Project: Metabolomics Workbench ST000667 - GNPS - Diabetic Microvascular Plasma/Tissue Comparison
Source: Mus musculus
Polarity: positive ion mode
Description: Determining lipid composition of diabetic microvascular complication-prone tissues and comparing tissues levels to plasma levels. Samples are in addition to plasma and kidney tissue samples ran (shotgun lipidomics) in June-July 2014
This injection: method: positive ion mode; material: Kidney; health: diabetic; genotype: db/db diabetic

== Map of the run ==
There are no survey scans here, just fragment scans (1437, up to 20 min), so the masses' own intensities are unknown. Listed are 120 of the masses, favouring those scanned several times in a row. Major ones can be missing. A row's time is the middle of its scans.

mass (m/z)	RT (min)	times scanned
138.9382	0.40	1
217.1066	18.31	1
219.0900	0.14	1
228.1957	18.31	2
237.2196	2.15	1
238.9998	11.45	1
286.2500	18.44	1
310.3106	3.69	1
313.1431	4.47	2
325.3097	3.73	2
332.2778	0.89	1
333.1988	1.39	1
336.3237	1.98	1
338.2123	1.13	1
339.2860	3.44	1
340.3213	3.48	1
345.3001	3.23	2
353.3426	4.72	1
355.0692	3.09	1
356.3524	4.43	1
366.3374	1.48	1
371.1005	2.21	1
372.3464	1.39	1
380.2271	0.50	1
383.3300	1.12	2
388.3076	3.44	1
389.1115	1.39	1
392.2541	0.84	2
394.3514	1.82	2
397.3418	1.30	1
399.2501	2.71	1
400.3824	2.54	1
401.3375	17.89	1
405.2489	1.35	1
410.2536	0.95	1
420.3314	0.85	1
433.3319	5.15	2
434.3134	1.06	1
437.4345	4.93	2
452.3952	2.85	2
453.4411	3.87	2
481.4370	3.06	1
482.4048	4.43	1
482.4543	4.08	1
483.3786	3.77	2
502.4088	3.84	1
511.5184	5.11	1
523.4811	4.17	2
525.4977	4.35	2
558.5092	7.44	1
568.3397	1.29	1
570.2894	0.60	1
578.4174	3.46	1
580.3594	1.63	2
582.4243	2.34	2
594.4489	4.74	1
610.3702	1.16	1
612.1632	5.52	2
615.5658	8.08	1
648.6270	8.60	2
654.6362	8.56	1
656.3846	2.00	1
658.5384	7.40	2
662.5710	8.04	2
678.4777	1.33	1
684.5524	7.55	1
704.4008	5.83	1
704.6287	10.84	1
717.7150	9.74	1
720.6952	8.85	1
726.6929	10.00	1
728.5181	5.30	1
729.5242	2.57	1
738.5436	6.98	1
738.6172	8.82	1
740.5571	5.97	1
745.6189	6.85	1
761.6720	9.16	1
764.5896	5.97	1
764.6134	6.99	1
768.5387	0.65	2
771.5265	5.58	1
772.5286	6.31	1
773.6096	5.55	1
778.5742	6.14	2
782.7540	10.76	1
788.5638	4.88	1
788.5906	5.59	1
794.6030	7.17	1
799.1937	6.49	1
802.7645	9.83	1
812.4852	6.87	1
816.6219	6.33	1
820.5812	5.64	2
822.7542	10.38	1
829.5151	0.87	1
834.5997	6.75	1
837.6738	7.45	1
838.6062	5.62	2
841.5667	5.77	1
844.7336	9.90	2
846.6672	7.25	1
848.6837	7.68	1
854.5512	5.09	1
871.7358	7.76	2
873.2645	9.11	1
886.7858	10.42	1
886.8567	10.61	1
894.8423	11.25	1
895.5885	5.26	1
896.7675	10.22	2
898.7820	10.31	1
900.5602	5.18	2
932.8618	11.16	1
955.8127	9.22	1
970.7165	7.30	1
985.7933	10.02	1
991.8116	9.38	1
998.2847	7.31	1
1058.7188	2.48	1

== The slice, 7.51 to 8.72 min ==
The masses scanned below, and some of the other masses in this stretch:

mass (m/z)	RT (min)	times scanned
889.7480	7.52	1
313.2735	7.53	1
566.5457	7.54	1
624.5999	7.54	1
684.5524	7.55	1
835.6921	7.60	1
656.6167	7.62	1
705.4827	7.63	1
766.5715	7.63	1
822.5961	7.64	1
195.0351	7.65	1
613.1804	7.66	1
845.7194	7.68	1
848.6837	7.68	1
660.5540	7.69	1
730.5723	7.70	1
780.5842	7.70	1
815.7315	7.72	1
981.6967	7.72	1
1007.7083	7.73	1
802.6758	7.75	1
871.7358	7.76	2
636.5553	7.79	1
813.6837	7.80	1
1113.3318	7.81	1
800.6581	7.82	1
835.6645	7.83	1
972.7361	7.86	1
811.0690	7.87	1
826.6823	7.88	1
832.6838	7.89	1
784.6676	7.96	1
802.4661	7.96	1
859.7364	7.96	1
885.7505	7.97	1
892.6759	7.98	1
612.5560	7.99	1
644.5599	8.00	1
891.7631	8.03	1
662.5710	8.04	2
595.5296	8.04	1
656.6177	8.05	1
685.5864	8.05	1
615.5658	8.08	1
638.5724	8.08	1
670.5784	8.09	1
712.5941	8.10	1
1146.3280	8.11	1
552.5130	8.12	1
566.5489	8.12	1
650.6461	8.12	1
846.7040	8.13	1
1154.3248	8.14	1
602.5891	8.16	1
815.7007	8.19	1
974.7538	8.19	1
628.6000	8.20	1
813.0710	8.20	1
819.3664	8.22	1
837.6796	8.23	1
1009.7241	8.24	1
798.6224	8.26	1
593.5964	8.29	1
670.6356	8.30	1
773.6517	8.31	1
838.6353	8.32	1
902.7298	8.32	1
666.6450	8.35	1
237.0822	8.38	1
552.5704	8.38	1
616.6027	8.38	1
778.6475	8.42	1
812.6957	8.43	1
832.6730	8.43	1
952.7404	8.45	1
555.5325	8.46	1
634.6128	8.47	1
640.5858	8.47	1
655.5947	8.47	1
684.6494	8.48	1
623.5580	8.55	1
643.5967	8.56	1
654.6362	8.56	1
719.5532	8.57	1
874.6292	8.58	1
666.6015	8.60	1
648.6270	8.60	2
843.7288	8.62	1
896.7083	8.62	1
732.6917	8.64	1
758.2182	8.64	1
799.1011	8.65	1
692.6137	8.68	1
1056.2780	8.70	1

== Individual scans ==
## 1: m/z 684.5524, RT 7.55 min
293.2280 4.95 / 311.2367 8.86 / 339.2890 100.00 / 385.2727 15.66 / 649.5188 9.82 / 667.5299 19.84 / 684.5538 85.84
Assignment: Fragments are those of a diacylglycerol. Mass fits DG 18:1_22:6, C43H70O5, as [M+NH4]+.
Peaks: 293.2280 C22H29+; 311.2367 C22H31O+; 339.2890 C21H39O3+; 385.2727 C25H37O3+; 649.5188 C43H69O4+ (loss of H2O + NH3); 667.5299 C43H71O5+ (loss of NH3); 684.5538 C43H74NO5+ precursor

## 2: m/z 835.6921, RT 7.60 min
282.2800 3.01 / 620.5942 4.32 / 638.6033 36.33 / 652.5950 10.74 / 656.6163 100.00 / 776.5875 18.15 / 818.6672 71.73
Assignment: Tentative composition C46H95N2O10+. Another ion of the same compound would help confirm this. Estimated probability 0.57.
Peaks: 638.6033 C44H78O2+•; 656.6163 C40H82NO5+ (loss of C6H13NO5); 818.6672 C46H92NO10+ (loss of NH3)

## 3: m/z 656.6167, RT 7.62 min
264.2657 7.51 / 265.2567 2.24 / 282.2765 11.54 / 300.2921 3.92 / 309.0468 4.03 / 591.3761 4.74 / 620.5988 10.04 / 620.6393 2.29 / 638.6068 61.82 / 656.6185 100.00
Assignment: Tentative formulas, best first: C40H82NO5+ 0.96. Top candidate: [M+H]+ of C40H81NO5. Assuming C40H82NO5+: fragment formulas: 638.6068 C40H80NO4+, 620.5988 C40H78NO3+, 300.2921 C18H38NO2+. Mass differences fit H2O to 638.6068, 2 H2O to 620.5988.

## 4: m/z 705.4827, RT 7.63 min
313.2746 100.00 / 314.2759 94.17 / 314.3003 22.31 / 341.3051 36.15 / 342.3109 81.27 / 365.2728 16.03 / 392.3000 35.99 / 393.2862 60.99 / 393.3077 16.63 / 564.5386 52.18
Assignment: Appears at about the same time as scan 1, and together they fit one molecule, C43H70O5, as [M+NH4]+ there and [M+K]+ here. That would make the ion C43H70KO5+.

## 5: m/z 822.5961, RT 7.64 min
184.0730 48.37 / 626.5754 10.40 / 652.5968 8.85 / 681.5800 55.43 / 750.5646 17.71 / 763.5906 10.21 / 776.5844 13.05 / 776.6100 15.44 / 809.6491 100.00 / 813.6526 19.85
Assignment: Tentative composition C47H85NO8P+.

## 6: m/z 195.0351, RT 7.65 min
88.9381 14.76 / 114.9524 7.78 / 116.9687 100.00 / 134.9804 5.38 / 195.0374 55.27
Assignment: Reads as inorganic or metal-containing ion. Estimated probability 0.80.

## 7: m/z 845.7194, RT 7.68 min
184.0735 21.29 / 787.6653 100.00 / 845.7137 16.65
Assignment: Probably HexCer 42:1;O3, C48H93NO9, as [M+NH4]+. This scan alone may not settle the call. Estimated probability 0.83.
Peaks: 787.6653 C46H91O9+ (loss of C2H6N2); 845.7137 C48H97N2O9+ precursor

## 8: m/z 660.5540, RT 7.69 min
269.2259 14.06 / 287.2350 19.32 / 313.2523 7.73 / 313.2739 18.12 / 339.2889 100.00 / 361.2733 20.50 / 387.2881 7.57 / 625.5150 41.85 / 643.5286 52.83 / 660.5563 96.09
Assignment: Likely formula C41H70O5 ([M+NH4]+, ion C41H74NO5+). Estimated probability 0.98. Class: Glycerolipids.
Peaks: 269.2259 C20H29+; 313.2523 C22H33O+; 313.2739 C19H37O3+; 339.2889 C21H39O3+; 361.2733 C23H37O3+; 387.2881 C25H39O3+; 643.5286 C41H71O5+ (loss of NH3); 660.5563 C41H74NO5+ precursor

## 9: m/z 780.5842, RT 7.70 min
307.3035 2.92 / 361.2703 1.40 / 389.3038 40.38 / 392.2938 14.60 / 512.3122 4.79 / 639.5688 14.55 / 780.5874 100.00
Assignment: A weak lead: PE O-40:5, C45H82NO7P, [M+H]+. Estimated probability 0.52.
Peaks: 389.3038 C25H41O3+; 512.3122 C27H47NO6P+; 639.5688 C43H75O3+ (loss of C2H8NO4P); 780.5874 C45H83NO7P+ precursor

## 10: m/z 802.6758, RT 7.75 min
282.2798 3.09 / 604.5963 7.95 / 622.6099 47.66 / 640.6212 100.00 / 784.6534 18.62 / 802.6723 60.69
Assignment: Probably HexCer 40:0;O3, C46H91NO9, as [M+H]+. Estimated probability 0.79.
Peaks: 622.6099 C40H80NO3+ (loss of C6H12O6); 640.6212 C40H82NO4+ (loss of C6H10O5); 802.6723 C46H92NO9+ precursor

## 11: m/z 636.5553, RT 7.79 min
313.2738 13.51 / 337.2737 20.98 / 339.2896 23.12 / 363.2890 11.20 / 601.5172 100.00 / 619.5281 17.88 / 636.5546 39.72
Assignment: Fragments are those of a diacylglycerol. Mass fits DG 36:3, C39H70O5, as [M+NH4]+. Only the total of carbons and double bonds is known.
Peaks: 313.2738 C19H37O3+; 337.2737 C21H37O3+; 339.2896 C21H39O3+; 363.2890 C23H39O3+; 601.5172 C39H69O4+ (loss of H2O + NH3); 619.5281 C39H71O5+ (loss of NH3); 636.5546 C39H74NO5+ precursor

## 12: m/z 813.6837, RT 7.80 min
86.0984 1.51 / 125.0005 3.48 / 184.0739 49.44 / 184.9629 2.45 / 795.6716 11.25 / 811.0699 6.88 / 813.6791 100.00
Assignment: Lipid: SM 42:2;O2 (C47H93N2O6P, [M+H]+). Sum composition; the individual chains are not resolved.
Peaks: 125.0005 C2H6O4P+; 184.0739 C5H15NO4P+; 795.6716 C47H92N2O5P+ (loss of H2O); 813.6791 C47H94N2O6P+ precursor

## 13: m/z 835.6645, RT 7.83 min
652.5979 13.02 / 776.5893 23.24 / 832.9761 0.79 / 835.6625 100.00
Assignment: Comes out with scan 12, and the two masses fit one molecule, C47H93N2O6P, as [M+H]+ there and [M+Na]+ here. Probably SM 42:2;O2, C47H93N2O6P, as [M+Na]+. Estimated probability 0.82.
Peaks: 776.5893 C44H84NNaO6P+ (loss of C3H9N); 835.6625 C47H93N2NaO6P+ precursor

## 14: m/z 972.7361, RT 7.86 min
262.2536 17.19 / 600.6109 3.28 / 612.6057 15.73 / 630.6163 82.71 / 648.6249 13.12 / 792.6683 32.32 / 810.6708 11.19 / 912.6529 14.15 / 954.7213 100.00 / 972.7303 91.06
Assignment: A weak lead: Hex2Cer 42:2;O2, C54H101NO13, [M+H]+. Estimated probability 0.56.
Peaks: 262.2536 C18H32N+; 630.6163 C42H80NO2+; 648.6249 C42H82NO3+; 792.6683 C48H90NO7+ (loss of C6H12O6); 810.6708 C44H92NO11+ (loss of C10H10O2); 912.6529 C51H92O13+•; 954.7213 C54H100NO12+ (loss of H2O); 972.7303 C54H102NO13+ precursor

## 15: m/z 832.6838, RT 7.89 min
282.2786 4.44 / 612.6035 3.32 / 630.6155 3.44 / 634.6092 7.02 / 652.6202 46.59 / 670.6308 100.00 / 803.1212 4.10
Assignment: [M+H]+ of HexCer 41:0;O4, C47H93NO10. Estimated probability 0.94.
Peaks: 282.2786 C18H36NO+; 652.6202 C41H82NO4+ (loss of C6H12O6); 670.6308 C41H84NO5+ (loss of C6H10O5)

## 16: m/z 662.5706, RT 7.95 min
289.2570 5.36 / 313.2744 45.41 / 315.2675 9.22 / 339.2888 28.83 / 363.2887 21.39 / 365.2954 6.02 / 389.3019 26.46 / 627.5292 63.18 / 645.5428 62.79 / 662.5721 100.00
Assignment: Level 3: DG 38:4 | C41H72O5 | [M+NH4]+. Only the total of carbons and double bonds is known.
Peaks: 313.2744 C19H37O3+; 315.2675 C22H35O+; 339.2888 C21H39O3+; 363.2887 C23H39O3+; 645.5428 C41H73O5+ (loss of NH3); 662.5721 C41H76NO5+ precursor

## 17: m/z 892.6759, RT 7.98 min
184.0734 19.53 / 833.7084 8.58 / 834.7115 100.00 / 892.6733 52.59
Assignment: Tentative composition C52H95NO8P+. Some main peaks are unassigned, so the spectrum may be mixed.

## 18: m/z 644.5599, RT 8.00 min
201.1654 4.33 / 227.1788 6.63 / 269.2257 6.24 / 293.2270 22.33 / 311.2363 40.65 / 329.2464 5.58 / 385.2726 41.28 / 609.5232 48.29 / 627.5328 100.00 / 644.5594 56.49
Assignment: Tentative composition C41H74NO4+.
Peaks: 201.1654 C15H21+; 227.1788 C17H23+; 269.2257 C20H29+; 293.2270 C22H29+; 311.2363 C22H31O+; 329.2464 C22H33O2+; 609.5232 C41H69O3+ (loss of H2O + NH3); 627.5328 C41H71O4+ (loss of NH3); 644.5594 C41H74NO4+ precursor

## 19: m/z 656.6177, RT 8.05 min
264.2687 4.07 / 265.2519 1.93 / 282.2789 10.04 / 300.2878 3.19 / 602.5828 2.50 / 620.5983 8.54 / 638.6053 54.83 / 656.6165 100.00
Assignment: Likely formula C40H81NO5 ([M+H]+, ion C40H82NO5+). Estimated probability 0.96.
Peaks: 264.2687 C18H34N+; 282.2789 C18H36NO+; 620.5983 C40H78NO3+ (loss of 2 H2O); 638.6053 C40H80NO4+ (loss of H2O); 656.6165 C40H82NO5+ precursor

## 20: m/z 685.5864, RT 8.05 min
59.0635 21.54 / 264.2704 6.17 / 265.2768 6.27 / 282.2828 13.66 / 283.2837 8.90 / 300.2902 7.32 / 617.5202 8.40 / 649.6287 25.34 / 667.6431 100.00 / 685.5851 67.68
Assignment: Tentative composition C43H77N2O4+. Another ion of the same compound would help confirm this.

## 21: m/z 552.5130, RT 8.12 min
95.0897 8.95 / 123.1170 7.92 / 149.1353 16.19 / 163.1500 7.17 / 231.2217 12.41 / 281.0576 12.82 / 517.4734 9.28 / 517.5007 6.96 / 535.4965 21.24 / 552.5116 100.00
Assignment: Small ions: 123.1170 C9H15+.

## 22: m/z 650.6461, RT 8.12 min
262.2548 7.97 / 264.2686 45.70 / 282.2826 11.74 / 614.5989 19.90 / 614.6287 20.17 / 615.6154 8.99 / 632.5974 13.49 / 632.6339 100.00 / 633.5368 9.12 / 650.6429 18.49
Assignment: A weak lead: Cer 42:1;O2, C42H83NO3, [M+H]+. This scan alone may not settle the call. Estimated probability 0.60.
Peaks: 262.2548 C18H32N+; 264.2686 C18H34N+; 614.5989 C42H78O2+•; 632.6339 C42H82NO2+ (loss of H2O); 650.6429 C42H84NO3+ precursor

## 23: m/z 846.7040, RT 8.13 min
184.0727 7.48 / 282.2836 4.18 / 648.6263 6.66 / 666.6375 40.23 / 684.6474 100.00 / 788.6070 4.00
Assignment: Likely formula C48H95NO10 ([M+H]+, ion C48H96NO10+). Estimated probability 0.98. Class: Sphingolipids.
Peaks: 648.6263 C42H82NO3+ (loss of C6H14O7); 666.6375 C42H84NO4+ (loss of C6H12O6); 684.6474 C42H86NO5+ (loss of C6H10O5)

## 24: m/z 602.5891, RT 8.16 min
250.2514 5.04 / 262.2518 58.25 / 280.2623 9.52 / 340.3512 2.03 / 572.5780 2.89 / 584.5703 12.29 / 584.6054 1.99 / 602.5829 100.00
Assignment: A weak lead: Cer 40:2;O2, C40H77NO3, [M+H-H2O]+. Estimated probability 0.65.
Peaks: 250.2514 C17H32N+; 262.2518 C18H32N+; 280.2623 C18H34NO+; 572.5780 C39H74NO+ (loss of CH2O); 602.5829 C40H76NO2+ precursor

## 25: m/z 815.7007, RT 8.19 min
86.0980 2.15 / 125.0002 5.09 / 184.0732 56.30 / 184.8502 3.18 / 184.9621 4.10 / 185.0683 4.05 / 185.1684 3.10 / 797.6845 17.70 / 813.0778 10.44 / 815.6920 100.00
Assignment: [M+H]+ of SM 42:1;O2, C47H95N2O6P (rule-based lipid annotation). Only the total of carbons and double bonds is known.
Peaks: 125.0002 C2H6O4P+; 184.0732 C5H15NO4P+; 185.0683 C4H14N2O4P+; 797.6845 C47H94N2O5P+ (loss of H2O); 815.6920 C47H96N2O6P+ precursor

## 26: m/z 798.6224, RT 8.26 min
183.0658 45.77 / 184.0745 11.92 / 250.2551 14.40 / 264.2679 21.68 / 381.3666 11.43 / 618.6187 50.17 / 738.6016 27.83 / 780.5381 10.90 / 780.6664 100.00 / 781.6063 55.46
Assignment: Mass differences fit C2H4O2 to 738.6016.

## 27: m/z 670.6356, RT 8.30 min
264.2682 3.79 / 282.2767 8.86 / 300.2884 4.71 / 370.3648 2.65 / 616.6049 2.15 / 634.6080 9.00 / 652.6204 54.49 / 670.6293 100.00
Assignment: Tentative formulas, best first: C41H84NO5+ 0.55. Assuming C41H84NO5+: assigned product ions: 652.6204 C41H82NO4+, 300.2884 C18H38NO2+, 264.2682 C18H34N+.

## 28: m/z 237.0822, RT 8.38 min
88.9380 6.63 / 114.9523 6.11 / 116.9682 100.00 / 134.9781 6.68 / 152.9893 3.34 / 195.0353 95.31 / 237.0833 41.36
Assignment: Reads as inorganic or metal-containing ion. Estimated probability 0.93.

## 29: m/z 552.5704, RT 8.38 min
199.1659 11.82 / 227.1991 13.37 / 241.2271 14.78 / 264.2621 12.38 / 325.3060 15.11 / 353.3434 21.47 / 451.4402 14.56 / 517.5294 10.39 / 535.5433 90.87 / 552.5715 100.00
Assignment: Ion formula C36H74NO2+; adduct and structure open. Estimated probability 0.92. Class: Fatty Acyls.
Ranked candidates for C36H70O2 [M+NH4]+: Oleyl stearate, CCCCCCCCC=CCCCCCCCCOC(=O)CCCCCCCCCCCCCCCCC, p=4%; 1-O-octadecyl (9Z)-octadecenoate, CCCCCCCCC=CCCCCCCCC(=O)OCCCCCCCCCCCCCCCCCC, p=4%; [(Z)-octadec-9-enyl] 16-methylheptadecanoate, CCCCCCCCC=CCCCCCCCCOC(=O)CCCCCCCCCCCCCCC(C)C, p=4%; other, p=88%
Peaks: 227.1991 C14H27O2+; 353.3434 C23H45O2+ (loss of C13H29N); 535.5433 C36H71O2+ (loss of NH3); 552.5715 C36H74NO2+ precursor

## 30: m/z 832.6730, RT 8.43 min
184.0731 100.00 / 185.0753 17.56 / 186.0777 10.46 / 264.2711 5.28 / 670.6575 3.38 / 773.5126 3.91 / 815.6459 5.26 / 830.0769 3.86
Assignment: Level 3: PC 39:0 | C47H94NO8P | [M+H]+.
Peaks: 184.0731 C5H15NO4P+

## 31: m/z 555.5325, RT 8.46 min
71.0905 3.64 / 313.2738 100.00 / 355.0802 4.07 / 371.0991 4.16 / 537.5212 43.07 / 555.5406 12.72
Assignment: Ion formula C35H71O4+; adduct and structure open. Estimated probability 1.00. Class: Glycerolipids.
Peaks: 313.2738 C19H37O3+; 537.5212 C35H69O3+ (loss of H2O); 555.5406 C35H71O4+ precursor

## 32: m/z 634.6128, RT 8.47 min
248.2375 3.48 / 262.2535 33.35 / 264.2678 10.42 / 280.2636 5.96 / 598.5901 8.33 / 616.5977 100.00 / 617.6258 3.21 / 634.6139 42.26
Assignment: Ion formula C41H80NO3+; adduct and structure open.

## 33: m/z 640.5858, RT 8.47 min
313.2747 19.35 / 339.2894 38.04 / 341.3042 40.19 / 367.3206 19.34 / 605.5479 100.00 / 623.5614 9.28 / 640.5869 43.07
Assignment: Fragments are those of a diacylglycerol. Mass fits DG 36:1, C39H74O5, as [M+NH4]+. Only the total of carbons and double bonds is known.
Peaks: 313.2747 C19H37O3+; 339.2894 C21H39O3+; 341.3042 C21H41O3+; 367.3206 C23H43O3+; 605.5479 C39H73O4+ (loss of H2O + NH3); 623.5614 C39H75O5+ (loss of NH3); 640.5869 C39H78NO5+ precursor

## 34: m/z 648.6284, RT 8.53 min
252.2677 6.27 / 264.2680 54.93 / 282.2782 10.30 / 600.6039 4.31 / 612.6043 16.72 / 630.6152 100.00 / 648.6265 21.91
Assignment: Lipid: Cer 18:1;O2/24:1 (C42H81NO3, [M+H]+).
Peaks: 252.2677 C17H34N+; 264.2680 C18H34N+; 282.2782 C18H36NO+; 612.6043 C42H78NO+ (loss of 2 H2O); 630.6152 C42H80NO2+ (loss of H2O); 648.6265 C42H82NO3+ precursor

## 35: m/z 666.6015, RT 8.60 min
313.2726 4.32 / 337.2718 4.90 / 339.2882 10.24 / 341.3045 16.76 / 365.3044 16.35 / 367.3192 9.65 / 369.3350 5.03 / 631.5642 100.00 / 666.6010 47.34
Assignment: Likely formula C41H76O5 ([M+NH4]+, ion C41H80NO5+). Estimated probability 0.99. Class: Glycerolipids.
Peaks: 313.2726 C19H37O3+; 337.2718 C21H37O3+; 339.2882 C21H39O3+; 341.3045 C21H41O3+; 365.3044 C23H41O3+; 367.3192 C23H43O3+; 369.3350 C23H45O3+; 631.5642 C41H75O4+ (loss of H2O + NH3); 666.6010 C41H80NO5+ precursor

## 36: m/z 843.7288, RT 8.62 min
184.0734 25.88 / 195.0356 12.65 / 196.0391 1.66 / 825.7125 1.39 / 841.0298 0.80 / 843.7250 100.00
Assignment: [M+H]+ of SM 44:1;O2, C49H99N2O6P (rule-based lipid annotation). Only the total of carbons and double bonds is known.
Peaks: 184.0734 C5H15NO4P+; 843.7250 C49H100N2O6P+ precursor

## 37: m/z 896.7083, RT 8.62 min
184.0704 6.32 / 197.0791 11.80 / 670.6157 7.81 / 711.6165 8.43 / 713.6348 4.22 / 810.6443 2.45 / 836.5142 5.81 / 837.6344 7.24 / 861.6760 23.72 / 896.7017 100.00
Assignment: Mass differences fit H2O + NH3 to 861.6760, C3H9N to 837.6344.

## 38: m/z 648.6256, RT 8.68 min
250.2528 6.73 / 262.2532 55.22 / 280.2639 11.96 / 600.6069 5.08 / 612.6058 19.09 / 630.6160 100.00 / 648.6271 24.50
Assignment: Likely formula C42H81NO3 ([M+H]+, ion C42H82NO3+). Estimated probability 0.99. Class: Sphingolipids.
Peaks: 250.2528 C17H32N+; 262.2532 C18H32N+; 280.2639 C18H34NO+; 600.6069 C41H78NO+ (loss of CH4O2); 612.6058 C42H78NO+ (loss of 2 H2O); 630.6160 C42H80NO2+ (loss of H2O); 648.6271 C42H82NO3+ precursor

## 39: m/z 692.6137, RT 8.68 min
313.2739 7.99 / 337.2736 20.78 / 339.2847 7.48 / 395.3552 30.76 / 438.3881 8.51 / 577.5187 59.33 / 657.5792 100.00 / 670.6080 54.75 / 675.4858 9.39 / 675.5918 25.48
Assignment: Reads as inorganic or metal-containing ion. Estimated probability 0.80.

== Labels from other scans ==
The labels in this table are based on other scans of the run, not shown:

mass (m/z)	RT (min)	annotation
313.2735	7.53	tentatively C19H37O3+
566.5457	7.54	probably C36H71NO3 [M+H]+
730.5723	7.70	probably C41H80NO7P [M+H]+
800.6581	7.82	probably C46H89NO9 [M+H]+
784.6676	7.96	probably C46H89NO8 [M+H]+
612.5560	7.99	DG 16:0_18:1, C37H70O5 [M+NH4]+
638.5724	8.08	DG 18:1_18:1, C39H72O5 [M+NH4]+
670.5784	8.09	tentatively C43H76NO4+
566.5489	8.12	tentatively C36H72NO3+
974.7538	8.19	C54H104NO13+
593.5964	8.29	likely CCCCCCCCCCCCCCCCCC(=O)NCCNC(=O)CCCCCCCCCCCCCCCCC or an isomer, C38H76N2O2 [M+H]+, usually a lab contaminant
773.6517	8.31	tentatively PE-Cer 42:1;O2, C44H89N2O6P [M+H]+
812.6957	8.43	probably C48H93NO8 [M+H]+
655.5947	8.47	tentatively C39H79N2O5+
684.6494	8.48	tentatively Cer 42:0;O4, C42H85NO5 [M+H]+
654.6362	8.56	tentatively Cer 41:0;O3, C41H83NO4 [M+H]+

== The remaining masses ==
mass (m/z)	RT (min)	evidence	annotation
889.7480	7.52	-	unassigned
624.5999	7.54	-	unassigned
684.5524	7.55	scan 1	DG 18:1_22:6, C43H70O5 [M+NH4]+
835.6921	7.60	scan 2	tentatively C46H95N2O10+
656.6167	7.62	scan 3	unassigned
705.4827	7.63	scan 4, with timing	probably [M+K]+ of the molecule that gives 684.5524 (DG 18:1_22:6)
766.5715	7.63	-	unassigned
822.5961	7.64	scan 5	tentatively C47H85NO8P+
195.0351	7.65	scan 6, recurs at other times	probably an inorganic or metal-containing ion (perhaps background, or a peak's tail)
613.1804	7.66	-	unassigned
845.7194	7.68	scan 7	likely HexCer 42:1;O3, C48H93NO9 [M+NH4]+
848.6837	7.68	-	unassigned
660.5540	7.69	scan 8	probably C41H70O5 [M+NH4]+
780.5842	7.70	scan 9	tentatively PE O-40:5, C45H82NO7P [M+H]+
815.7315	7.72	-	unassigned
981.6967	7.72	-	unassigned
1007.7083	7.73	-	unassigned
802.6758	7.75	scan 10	likely HexCer 40:0;O3, C46H91NO9 [M+H]+
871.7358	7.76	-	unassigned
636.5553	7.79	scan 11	DG 36:3, C39H70O5 [M+NH4]+
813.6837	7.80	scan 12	SM 42:2;O2, C47H93N2O6P [M+H]+
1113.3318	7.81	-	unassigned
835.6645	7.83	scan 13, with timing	probably [M+Na]+ of the molecule that gives 813.6837 (SM 42:2;O2)
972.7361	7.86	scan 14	tentatively Hex2Cer 42:2;O2, C54H101NO13 [M+H]+
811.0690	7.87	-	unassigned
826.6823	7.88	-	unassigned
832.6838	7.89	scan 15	HexCer 41:0;O4, C47H93NO10 [M+H]+
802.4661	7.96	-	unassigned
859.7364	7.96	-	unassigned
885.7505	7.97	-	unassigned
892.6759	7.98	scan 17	tentatively C52H95NO8P+ (the spectrum may be mixed)
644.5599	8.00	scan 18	tentatively C41H74NO4+
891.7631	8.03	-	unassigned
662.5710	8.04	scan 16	DG 38:4, C41H72O5 [M+NH4]+
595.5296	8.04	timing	probably [M+H]+ of the molecule that gives 612.5560 (DG 16:0_18:1)
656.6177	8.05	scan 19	probably C40H81NO5 [M+H]+
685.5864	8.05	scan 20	tentatively C43H77N2O4+
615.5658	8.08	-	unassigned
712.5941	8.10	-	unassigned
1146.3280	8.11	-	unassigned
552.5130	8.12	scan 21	unassigned
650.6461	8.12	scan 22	tentatively Cer 42:1;O2, C42H83NO3 [M+H]+
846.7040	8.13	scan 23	probably C48H95NO10 [M+H]+
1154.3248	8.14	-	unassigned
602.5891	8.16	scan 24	tentatively Cer 40:2;O2, C40H77NO3 [M+H-H2O]+
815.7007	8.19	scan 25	SM 42:1;O2, C47H95N2O6P [M+H]+
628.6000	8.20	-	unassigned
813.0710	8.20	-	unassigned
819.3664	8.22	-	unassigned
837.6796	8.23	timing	probably [M+Na]+ of the molecule that gives 815.7007 (SM 42:1;O2)
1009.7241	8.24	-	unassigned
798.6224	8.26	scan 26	unassigned
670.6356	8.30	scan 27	unassigned
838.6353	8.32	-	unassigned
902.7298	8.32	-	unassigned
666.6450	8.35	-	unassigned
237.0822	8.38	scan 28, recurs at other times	probably an inorganic or metal-containing ion (perhaps background, or a peak's tail)
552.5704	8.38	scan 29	C36H74NO2+
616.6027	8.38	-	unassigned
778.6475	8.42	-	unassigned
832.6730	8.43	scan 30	PC 39:0, C47H94NO8P [M+H]+
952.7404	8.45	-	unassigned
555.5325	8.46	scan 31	C35H71O4+
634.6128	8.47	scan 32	probably C41H80NO3+
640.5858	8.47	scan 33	DG 36:1, C39H74O5 [M+NH4]+
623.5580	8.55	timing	probably [M+H]+ of the molecule that gives 640.5858 (DG 36:1)
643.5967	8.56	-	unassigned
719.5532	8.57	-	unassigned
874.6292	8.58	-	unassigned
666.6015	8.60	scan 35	probably C41H76O5 [M+NH4]+
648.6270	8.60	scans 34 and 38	Cer 18:1;O2/24:1, C42H81NO3 [M+H]+
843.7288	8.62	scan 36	SM 44:1;O2, C49H99N2O6P [M+H]+
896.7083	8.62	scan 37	unassigned
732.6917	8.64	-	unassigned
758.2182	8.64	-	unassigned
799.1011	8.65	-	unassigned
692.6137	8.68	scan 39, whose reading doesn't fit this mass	unassigned
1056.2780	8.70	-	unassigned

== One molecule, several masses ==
- At 7.55 min, 2 masses probably come from one molecule, DG 18:1_22:6 (C43H70O5): 684.5524 [M+NH4]+ and 705.4827 [M+K]+.
- At 7.80 min, 2 masses probably come from one molecule, SM 42:2;O2 (C47H93N2O6P): 813.6837 [M+H]+ and 835.6645 [M+Na]+.
- At 7.99 min, 2 masses probably come from one molecule, DG 16:0_18:1 (C37H70O5): 612.5560 [M+NH4]+ and 595.5296 [M+H]+.
- At 8.19 min, 2 masses probably come from one molecule, SM 42:1;O2 (C47H95N2O6P): 815.7007 [M+H]+ and 837.6796 [M+Na]+.
- At 8.47 min, 2 masses probably come from one molecule, DG 36:1 (C39H74O5): 640.5858 [M+NH4]+ and 623.5580 [M+H]+.